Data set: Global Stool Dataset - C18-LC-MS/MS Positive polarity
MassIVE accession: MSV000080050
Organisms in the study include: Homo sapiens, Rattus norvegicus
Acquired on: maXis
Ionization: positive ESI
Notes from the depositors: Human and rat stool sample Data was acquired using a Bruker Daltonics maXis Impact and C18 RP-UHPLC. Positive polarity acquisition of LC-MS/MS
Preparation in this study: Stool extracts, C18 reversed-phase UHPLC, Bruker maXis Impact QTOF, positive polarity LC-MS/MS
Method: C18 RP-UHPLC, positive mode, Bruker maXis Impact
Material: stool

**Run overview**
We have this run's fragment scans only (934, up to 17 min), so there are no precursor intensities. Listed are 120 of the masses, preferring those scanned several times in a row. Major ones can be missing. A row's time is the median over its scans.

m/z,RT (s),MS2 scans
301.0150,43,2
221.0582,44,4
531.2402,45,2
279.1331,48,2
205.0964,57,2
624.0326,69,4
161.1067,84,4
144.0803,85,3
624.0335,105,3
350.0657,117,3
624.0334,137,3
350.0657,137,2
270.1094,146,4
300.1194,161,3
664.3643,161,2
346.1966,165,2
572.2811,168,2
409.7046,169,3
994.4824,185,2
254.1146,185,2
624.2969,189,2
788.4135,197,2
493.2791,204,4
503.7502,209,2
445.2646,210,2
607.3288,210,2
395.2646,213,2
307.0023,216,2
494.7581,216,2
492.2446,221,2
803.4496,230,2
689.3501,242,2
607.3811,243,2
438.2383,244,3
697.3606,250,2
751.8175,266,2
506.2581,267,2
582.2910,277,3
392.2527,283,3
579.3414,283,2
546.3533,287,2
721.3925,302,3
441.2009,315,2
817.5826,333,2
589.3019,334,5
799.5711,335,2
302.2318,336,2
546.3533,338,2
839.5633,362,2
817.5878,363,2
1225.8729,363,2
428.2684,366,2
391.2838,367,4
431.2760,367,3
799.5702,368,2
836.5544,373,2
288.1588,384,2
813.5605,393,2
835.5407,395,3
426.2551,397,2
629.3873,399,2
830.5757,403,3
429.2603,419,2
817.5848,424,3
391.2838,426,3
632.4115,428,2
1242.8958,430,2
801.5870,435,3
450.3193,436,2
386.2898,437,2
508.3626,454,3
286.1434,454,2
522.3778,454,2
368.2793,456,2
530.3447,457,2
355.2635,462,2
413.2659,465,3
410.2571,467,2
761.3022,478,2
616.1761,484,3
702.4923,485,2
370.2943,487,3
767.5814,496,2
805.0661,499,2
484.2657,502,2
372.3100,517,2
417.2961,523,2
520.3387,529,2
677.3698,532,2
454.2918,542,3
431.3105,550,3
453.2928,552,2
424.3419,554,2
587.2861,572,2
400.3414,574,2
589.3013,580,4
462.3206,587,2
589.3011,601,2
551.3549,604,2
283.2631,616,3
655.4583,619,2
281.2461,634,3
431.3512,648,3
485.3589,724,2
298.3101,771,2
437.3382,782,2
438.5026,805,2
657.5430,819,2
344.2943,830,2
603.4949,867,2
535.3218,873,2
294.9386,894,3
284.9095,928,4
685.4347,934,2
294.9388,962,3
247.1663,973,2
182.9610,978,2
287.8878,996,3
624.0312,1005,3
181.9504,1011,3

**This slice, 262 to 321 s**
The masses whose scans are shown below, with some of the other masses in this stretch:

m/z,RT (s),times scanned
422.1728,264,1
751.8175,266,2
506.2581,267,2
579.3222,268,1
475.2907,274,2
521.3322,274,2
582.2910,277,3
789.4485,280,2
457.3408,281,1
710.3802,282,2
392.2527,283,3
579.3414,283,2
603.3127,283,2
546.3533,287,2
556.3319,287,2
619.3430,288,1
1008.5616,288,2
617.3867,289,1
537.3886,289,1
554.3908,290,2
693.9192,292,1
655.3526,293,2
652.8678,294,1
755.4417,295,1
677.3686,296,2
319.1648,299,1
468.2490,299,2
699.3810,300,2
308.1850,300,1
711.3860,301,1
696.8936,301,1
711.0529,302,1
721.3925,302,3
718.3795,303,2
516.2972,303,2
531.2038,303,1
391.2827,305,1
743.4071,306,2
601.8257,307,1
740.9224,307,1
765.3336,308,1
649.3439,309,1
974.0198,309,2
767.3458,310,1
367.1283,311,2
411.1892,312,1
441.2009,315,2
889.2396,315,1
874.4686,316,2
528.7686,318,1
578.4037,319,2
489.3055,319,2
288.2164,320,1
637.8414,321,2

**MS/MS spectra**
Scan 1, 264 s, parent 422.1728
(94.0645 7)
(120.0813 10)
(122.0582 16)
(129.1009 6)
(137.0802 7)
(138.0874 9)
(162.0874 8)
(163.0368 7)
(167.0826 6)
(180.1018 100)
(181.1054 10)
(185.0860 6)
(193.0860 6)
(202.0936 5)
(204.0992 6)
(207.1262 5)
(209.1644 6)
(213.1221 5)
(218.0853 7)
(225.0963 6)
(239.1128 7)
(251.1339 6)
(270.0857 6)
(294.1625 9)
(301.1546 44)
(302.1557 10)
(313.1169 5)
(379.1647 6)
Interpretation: Small ions: 120.0813 C8H10N+, 94.0645 C6H8N+.

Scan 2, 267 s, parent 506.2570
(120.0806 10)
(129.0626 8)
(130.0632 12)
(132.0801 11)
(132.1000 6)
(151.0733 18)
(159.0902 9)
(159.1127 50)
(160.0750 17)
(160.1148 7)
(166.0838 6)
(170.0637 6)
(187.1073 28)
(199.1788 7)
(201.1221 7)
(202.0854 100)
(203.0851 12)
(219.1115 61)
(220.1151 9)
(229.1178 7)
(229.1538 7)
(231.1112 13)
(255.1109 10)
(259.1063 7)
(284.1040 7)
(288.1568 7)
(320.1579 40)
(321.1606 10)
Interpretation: Small ions: 132.0801 C9H10N+, 120.0806 C8H10N+.

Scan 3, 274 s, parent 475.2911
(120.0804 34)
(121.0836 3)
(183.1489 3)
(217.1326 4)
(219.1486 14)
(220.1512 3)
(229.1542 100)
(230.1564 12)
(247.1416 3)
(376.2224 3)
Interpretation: Likely formula C25H38N4O5 ([M+H]+, ion C25H39N4O5+). Estimated probability 1.00.
Peak assignments:
120.0804 C8H10N+
219.1486 C13H19N2O+
229.1542 C11H21N2O3+
Ranked candidates for C25H38N4O5 [M+H]+:
CCC(C)C(NC(=O)C1CCCN1C(=O)C(Cc1ccccc1)NC(=O)C(N)C(C)C)C(=O)O (in silico) 0.12
CC(C)CC(NC(=O)C1CCCN1C(=O)C(Cc1ccccc1)NC(=O)C(N)C(C)C)C(=O)O (in silico) 0.05
none of these 0.83

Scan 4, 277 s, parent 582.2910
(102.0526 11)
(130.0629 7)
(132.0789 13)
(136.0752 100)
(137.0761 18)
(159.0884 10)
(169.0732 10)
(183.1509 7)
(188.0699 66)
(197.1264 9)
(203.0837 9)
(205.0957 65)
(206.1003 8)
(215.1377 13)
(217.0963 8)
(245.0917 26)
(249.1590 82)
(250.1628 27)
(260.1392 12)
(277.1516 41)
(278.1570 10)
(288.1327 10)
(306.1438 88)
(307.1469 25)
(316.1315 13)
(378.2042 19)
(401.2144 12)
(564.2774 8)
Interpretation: Likely formula C30H39N5O7 ([M+H]+, ion C30H40N5O7+). Estimated probability 0.97. Likely class: Polypeptides.
Peak assignments:
136.0752 C8H10NO+
169.0732 C8H11NO3+•
188.0699 C11H10NO2+
203.0837 C16H11+
205.0957 C11H13N2O2+
215.1377 C10H19N2O3+
217.0963 C12H13N2O2+
245.0917 C13H13N2O3+
249.1590 C14H21N2O2+
260.1392 C14H18N3O2+
288.1327 C15H18N3O3+
306.1438 C15H20N3O4+
316.1315 C21H18NO2+
378.2042 C24H28NO3+
564.2774 C30H38N5O6+ (loss of H2O)
Ranked candidates for C30H39N5O7 [M+H]+:
CCC(C)C(NC(=O)C(N)Cc1ccc(O)cc1)C(=O)NC(C(=O)NC(Cc1c[nH]c2ccccc12)C(=O)O)C(C)O (in silico) 0.09
CC(C)CC(NC(=O)C(N)Cc1ccc(O)cc1)C(=O)NC(C(=O)NC(Cc1c[nH]c2ccccc12)C(=O)O)C(C)O (in silico) 0.06
none of these 0.85

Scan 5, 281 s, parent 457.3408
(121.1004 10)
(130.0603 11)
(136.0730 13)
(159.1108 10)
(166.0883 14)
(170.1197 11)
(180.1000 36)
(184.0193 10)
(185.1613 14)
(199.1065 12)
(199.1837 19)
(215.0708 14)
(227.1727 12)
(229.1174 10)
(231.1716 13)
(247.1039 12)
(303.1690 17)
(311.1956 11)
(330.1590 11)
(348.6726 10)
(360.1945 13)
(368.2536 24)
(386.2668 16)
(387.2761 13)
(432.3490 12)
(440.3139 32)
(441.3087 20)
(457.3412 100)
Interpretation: Best ion formula, uncertain: C28H45N2O3+. A better scan would help confirm this.

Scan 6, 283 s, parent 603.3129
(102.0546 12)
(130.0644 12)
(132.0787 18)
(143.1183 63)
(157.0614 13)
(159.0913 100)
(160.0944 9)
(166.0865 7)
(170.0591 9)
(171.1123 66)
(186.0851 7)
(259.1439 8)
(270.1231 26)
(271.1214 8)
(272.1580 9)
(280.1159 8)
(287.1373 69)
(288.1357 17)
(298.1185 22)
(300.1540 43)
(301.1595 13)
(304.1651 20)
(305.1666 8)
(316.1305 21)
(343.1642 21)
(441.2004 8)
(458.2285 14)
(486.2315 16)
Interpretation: Likely formula C29H42N6O8 ([M+H]+, ion C29H43N6O8+). Estimated probability 0.97.
Peak assignments:
102.0546 C4H8NO2+
130.0644 C9H8N+
143.1183 C7H15N2O+
159.0913 C10H11N2+
166.0865 C9H12NO2+
170.0591 C11H8NO+
171.1123 C8H15N2O2+
259.1439 C15H19N2O2+
270.1231 C15H16N3O2+
271.1214 C19H15N2+
280.1159 C14H18NO5+
287.1373 C16H19N2O3+
298.1185 C16H16N3O3+
300.1540 C13H22N3O5+
304.1651 C16H22N3O3+
343.1642 C19H23N2O4+
441.2004 C24H29N2O6+
458.2285 C24H32N3O6+
486.2315 C24H32N5O6+

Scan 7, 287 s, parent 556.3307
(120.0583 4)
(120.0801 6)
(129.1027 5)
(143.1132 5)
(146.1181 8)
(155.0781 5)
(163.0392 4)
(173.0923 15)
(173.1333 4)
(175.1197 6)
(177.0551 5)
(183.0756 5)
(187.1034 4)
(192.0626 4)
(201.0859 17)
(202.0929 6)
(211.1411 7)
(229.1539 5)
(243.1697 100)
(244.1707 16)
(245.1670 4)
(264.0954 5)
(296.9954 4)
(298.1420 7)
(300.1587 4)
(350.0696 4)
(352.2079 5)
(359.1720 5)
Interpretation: Small ions: 146.1181 C7H16NO2+, 120.0801 C8H10N+.

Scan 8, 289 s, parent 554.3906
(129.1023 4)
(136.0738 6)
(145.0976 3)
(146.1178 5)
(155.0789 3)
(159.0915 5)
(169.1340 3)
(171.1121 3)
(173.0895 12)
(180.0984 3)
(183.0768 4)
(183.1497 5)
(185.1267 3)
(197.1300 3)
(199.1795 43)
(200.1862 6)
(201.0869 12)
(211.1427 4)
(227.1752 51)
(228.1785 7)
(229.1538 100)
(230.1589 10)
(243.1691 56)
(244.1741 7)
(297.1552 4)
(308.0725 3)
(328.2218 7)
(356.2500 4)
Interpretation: Likely formula C28H51N5O6 ([M+H]+, ion C28H52N5O6+). Estimated probability 0.90.
Peak assignments:
146.1178 C7H16NO2+
159.0915 C10H11N2+
183.1497 C10H19N2O+
199.1795 C11H23N2O+
200.1862 C9H22N5+
201.0869 C8H13N2O4+
211.1427 C11H19N2O2+
227.1752 C12H23N2O2+
229.1538 C11H21N2O3+
243.1691 C12H23N2O3+
328.2218 C16H30N3O4+

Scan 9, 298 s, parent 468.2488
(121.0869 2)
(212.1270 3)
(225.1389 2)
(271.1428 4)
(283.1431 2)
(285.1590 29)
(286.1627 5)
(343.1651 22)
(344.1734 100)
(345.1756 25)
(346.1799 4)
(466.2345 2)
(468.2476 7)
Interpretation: Best ion formula, uncertain: C26H34N3O5+. A better scan would help confirm this. Estimated probability 0.76.
Peak assignments:
285.1590 C17H21N2O2+
343.1651 C19H23N2O4+
468.2476 C26H34N3O5+ precursor

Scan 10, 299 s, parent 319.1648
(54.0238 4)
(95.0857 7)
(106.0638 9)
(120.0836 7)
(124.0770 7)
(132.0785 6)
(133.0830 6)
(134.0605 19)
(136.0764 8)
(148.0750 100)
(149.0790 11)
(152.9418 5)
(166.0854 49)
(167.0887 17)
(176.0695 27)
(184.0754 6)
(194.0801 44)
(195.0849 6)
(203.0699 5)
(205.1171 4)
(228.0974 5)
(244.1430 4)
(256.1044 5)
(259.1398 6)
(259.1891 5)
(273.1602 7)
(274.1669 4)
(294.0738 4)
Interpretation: Likely formula C17H22N2O4 ([M+H]+, ion C17H23N2O4+). Estimated probability 0.84.
Peak assignments:
95.0857 C7H11+
106.0638 C7H8N+
134.0605 C8H8NO+
148.0750 C9H10NO+
166.0854 C9H12NO2+
176.0695 C10H10NO2+
184.0754 C12H10NO+
194.0801 C10H12NO3+
203.0699 C12H11O3+
205.1171 C8H17N2O4+
273.1602 C16H21N2O2+ (loss of CH2O2)

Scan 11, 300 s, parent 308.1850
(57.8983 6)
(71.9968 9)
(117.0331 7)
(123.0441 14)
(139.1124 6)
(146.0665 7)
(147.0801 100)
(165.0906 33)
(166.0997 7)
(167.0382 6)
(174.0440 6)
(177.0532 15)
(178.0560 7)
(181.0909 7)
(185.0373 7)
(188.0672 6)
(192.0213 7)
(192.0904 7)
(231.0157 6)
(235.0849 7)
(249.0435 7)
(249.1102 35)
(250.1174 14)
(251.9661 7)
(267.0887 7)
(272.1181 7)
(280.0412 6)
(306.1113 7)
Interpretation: Best ion formula, uncertain: C17H26NO4+. Estimated probability 0.77.
Peak assignments:
117.0331 C8H5O+
123.0441 C7H7O2+
147.0801 C10H11O+
165.0906 C10H13O2+
177.0532 C10H9O3+
249.1102 C14H17O4+ (loss of C3H9N)
250.1174 C14H18O4+•

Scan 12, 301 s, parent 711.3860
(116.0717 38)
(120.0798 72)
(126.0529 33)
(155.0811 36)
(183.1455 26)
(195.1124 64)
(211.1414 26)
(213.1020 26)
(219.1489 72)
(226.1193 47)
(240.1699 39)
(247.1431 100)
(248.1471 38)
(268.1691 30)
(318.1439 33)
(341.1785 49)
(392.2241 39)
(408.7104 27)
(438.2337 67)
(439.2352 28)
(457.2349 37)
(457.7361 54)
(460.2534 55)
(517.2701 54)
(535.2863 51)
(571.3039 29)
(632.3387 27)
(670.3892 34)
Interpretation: Small ions: 120.0798 C8H10N+.

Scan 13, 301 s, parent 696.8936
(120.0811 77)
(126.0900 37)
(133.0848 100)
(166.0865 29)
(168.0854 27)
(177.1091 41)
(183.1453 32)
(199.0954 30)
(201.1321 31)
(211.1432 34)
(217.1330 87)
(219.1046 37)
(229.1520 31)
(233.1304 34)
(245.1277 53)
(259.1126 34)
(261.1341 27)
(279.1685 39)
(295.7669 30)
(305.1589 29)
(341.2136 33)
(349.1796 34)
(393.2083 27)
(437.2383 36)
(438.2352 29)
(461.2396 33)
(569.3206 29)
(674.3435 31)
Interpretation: Small ions: 120.0811 C8H10N+.

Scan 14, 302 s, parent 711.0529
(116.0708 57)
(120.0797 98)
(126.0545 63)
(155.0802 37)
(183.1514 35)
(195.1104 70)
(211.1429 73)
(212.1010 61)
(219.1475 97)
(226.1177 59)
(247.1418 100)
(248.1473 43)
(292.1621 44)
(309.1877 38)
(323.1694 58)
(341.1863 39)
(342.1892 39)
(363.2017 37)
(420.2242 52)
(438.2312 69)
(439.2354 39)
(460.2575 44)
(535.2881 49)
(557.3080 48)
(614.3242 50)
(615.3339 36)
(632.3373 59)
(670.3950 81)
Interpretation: Small ions: 120.0797 C8H10N+, 116.0708 C5H10NO2+.

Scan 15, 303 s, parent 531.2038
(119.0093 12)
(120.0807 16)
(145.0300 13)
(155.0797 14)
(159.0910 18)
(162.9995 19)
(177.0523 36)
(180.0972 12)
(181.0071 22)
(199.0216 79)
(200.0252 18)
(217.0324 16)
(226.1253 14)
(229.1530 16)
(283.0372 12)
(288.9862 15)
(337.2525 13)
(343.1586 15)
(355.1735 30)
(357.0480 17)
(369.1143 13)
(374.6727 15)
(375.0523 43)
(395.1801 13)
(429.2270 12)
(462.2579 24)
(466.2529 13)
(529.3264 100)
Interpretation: Neutral losses: C6H8O6 to 355.1735. Small ions: 159.0910 C10H11N2+, 120.0807 C8H10N+.

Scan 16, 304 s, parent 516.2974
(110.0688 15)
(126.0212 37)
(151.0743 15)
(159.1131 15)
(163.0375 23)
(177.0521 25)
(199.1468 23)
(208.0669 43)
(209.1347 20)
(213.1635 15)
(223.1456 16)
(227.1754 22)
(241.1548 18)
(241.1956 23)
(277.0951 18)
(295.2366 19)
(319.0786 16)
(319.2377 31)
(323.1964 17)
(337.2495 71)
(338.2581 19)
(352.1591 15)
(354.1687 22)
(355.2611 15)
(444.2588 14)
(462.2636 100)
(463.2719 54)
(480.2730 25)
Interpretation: [M+H]+ of C26H45NO7S: Taurocholic acid, CC(CCC(=O)NCCS(=O)(=O)O)C1CCC2C3C(O)CC4CC(O)CCC4(C)C3CC(O)C12C, or an isomer much like it. Estimated probability 0.93. Likely class: Steroids and steroid derivatives.
Peak assignments:
126.0212 C2H8NO3S+
151.0743 C9H11O2+
163.0375 C9H7O3+
199.1468 C15H19+
209.1347 C13H21S+
213.1635 C16H21+
223.1456 C17H19+
241.1956 C18H25+
337.2495 C24H33O+
338.2581 C24H34O+•
355.2611 C24H35O2+
462.2636 C26H40NO4S+ (loss of 3 H2O)
463.2719 C23H43O7S+ (loss of C3H3N)
480.2730 C26H42NO5S+ (loss of 2 H2O)
Ranked candidates for C26H45NO7S [M+H]+:
Taurocholic acid, CC(CCC(=O)NCCS(=O)(=O)O)C1CCC2C3C(O)CC4CC(O)CCC4(C)C3CC(O)C12C 0.48
CC(CCC(=O)NCCS(=O)(=O)O)C1CCC2C3(O)CCC4CC(O)CCC4(C)C3CC(O)C12C 0.12
CC(CCC(=O)NCCS(=O)(=O)O)C1CCC2C3CC(O)C4CC(O)CCC4(C)C3CC(O)C12C 0.03
none of these 0.37

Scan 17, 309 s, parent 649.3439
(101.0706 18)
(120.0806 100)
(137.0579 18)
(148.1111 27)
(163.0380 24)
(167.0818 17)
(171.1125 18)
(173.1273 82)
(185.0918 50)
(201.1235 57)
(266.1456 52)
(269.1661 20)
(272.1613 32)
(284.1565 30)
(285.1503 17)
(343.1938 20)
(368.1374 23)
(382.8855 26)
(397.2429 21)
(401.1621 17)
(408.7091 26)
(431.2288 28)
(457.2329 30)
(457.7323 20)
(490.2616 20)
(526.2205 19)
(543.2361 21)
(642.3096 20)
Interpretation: Small ions: 148.1111 C10H14N+, 120.0806 C8H10N+, 101.0706 C4H9N2O+.

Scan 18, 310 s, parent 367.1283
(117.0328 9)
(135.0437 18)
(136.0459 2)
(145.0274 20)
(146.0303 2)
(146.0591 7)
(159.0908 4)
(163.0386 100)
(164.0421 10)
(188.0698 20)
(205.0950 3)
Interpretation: C20H18N2O5, seen as [M+H]+. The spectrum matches N-Caffeoyltryptophan, O=C(C=Cc1ccc(O)c(O)c1)NC(Cc1c[nH]c2ccccc12)C(=O)O (MSI level 2).
Peak assignments:
117.0328 C8H5O+
135.0437 C8H7O2+ (piece *C=Cc1ccc(O)c(O)c1)
145.0274 C9H5O2+
146.0591 C9H8NO+
159.0908 C10H11N2+ tryptophan immonium
163.0386 C9H7O3+ caffeoyl acylium
188.0698 C11H10NO2+ (piece *C(Cc1c[nH]c2ccccc12)C(=O)O)
205.0950 C11H13N2O2+ (piece *NC(Cc1c[nH]c2ccccc12)C(=O)O)

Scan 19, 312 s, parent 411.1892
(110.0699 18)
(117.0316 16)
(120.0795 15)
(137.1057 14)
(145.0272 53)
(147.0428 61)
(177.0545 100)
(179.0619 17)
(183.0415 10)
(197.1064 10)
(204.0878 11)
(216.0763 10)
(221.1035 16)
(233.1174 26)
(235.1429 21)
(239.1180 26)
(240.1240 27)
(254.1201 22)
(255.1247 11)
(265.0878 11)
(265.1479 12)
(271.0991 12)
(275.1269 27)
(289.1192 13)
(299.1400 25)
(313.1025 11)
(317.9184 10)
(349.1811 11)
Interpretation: Best ion formula, uncertain: C23H27N2O5+. Estimated probability 0.61.
Peak assignments:
120.0795 C8H10N+
137.1057 C8H13N2+
145.0272 C9H5O2+
147.0428 C9H7O2+
177.0545 C10H9O3+
197.1064 C13H13N2+
204.0878 C11H12N2O2+•
216.0763 C13H12O3+•
221.1035 C12H15NO3+•
233.1174 C14H17O3+
235.1429 C13H19N2O2+
239.1180 C15H15N2O+
240.1240 C15H16N2O+•
265.0878 C20H11N+•
275.1269 C16H19O4+
Ranked candidates for C23H26N2O5 [M+H]+:
COc1cc(C=CC(=O)NCCCCNC(=O)C=Cc2ccc(O)cc2)ccc1O 0.40
none of these 0.60

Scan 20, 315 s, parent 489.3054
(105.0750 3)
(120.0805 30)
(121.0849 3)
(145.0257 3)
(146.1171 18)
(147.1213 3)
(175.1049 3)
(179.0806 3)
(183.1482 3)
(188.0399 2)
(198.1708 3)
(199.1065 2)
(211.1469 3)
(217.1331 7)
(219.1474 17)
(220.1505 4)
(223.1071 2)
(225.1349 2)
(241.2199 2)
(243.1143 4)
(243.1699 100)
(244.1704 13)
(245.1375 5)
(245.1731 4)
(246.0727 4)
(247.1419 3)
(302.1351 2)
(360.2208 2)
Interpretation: Composition C26H41N4O5+; not identified further. Estimated probability 0.91.
Peak assignments:
120.0805 C8H10N+
146.1171 C7H16NO2+
217.1331 C13H17N2O+
219.1474 C13H19N2O+
243.1699 C12H23N2O3+

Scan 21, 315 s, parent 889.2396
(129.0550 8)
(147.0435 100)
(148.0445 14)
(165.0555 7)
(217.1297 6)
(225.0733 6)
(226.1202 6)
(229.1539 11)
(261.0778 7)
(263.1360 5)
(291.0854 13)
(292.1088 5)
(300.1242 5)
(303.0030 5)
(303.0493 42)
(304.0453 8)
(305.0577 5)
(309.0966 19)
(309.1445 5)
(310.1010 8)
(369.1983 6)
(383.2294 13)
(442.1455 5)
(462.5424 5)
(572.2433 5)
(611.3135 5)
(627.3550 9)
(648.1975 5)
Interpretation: Composition C41H45O22+; not identified further. Estimated probability 1.00.
Peak assignments:
129.0550 C6H9O3+
147.0435 C9H7O2+
225.0733 C11H13O5+
291.0854 C15H15O6+
303.0493 C15H11O7+
309.0966 C15H17O7+

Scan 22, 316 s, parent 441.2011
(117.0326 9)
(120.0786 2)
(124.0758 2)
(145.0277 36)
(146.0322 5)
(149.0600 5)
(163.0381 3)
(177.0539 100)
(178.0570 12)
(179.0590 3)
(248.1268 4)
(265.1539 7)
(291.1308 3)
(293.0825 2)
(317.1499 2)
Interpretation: Tentative: Diferuloyl putrescine (C24H28N2O6, [M+H]+), COc1cc(C=CC(=O)NCCCCNC(=O)C=Cc2ccc(O)c(OC)c2)ccc1O, or a close isomer.
Peak assignments:
117.0326 C8H5O+
145.0277 C9H5O2+
149.0600 C9H9O2+
177.0539 C10H9O3+
248.1268 C14H18NO3+
265.1539 C14H21N2O3+

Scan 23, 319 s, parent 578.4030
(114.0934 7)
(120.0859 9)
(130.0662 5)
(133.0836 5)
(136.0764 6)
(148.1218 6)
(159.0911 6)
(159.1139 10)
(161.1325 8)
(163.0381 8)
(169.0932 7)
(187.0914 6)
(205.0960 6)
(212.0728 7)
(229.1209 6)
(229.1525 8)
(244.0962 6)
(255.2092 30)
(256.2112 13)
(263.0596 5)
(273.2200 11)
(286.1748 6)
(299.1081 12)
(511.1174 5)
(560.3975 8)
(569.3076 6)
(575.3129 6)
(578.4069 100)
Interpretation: Best ion formula, uncertain: C33H56NO7+. A better scan would help confirm this.

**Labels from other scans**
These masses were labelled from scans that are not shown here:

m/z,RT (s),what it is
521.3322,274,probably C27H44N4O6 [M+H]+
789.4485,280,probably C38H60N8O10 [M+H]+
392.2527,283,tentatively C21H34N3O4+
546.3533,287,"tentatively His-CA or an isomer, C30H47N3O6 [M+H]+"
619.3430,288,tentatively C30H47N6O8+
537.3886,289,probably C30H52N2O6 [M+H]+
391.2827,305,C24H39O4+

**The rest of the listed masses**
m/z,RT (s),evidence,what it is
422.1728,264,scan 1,no label
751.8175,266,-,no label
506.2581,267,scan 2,no label
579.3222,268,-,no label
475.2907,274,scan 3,probably C25H38N4O5 [M+H]+
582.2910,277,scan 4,probably C30H39N5O7 [M+H]+
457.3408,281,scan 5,tentatively C28H45N2O3+
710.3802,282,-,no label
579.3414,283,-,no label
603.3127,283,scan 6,probably C29H42N6O8 [M+H]+
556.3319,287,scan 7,no label
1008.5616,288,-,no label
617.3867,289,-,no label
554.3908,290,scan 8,probably C28H51N5O6 [M+H]+
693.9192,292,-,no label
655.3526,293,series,"probably an ethoxylated polymer, one of a series 44.026 Da apart in neutral mass"
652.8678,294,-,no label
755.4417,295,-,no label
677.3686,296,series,"probably an ethoxylated polymer, one of a series 44.026 Da apart in neutral mass"
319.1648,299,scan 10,probably C17H22N2O4 [M+H]+
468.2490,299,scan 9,tentatively C26H34N3O5+
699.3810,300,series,"probably an ethoxylated polymer, one of a series 44.026 Da apart in neutral mass"
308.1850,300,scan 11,tentatively C17H26NO4+
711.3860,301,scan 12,no label
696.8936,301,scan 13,no label
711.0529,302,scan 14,no label
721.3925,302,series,"probably an ethoxylated polymer, one of a series 44.026 Da apart in neutral mass"
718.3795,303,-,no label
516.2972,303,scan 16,"Taurocholic acid or an isomer, C26H45NO7S [M+H]+"
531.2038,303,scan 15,no label
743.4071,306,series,"probably an ethoxylated polymer, one of a series 44.026 Da apart in neutral mass"
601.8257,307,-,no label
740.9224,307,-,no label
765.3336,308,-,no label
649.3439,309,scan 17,no label
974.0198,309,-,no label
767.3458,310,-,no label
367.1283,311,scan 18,"putatively N-Caffeoyltryptophan, C20H18N2O5 [M+H]+"
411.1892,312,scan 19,tentatively C23H27N2O5+
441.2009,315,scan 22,"tentatively Diferuloyl putrescine or an isomer, C24H28N2O6 [M+H]+"
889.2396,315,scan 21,C41H45O22+
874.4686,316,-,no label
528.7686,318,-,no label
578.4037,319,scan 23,tentatively C33H56NO7+
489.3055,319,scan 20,C26H41N4O5+
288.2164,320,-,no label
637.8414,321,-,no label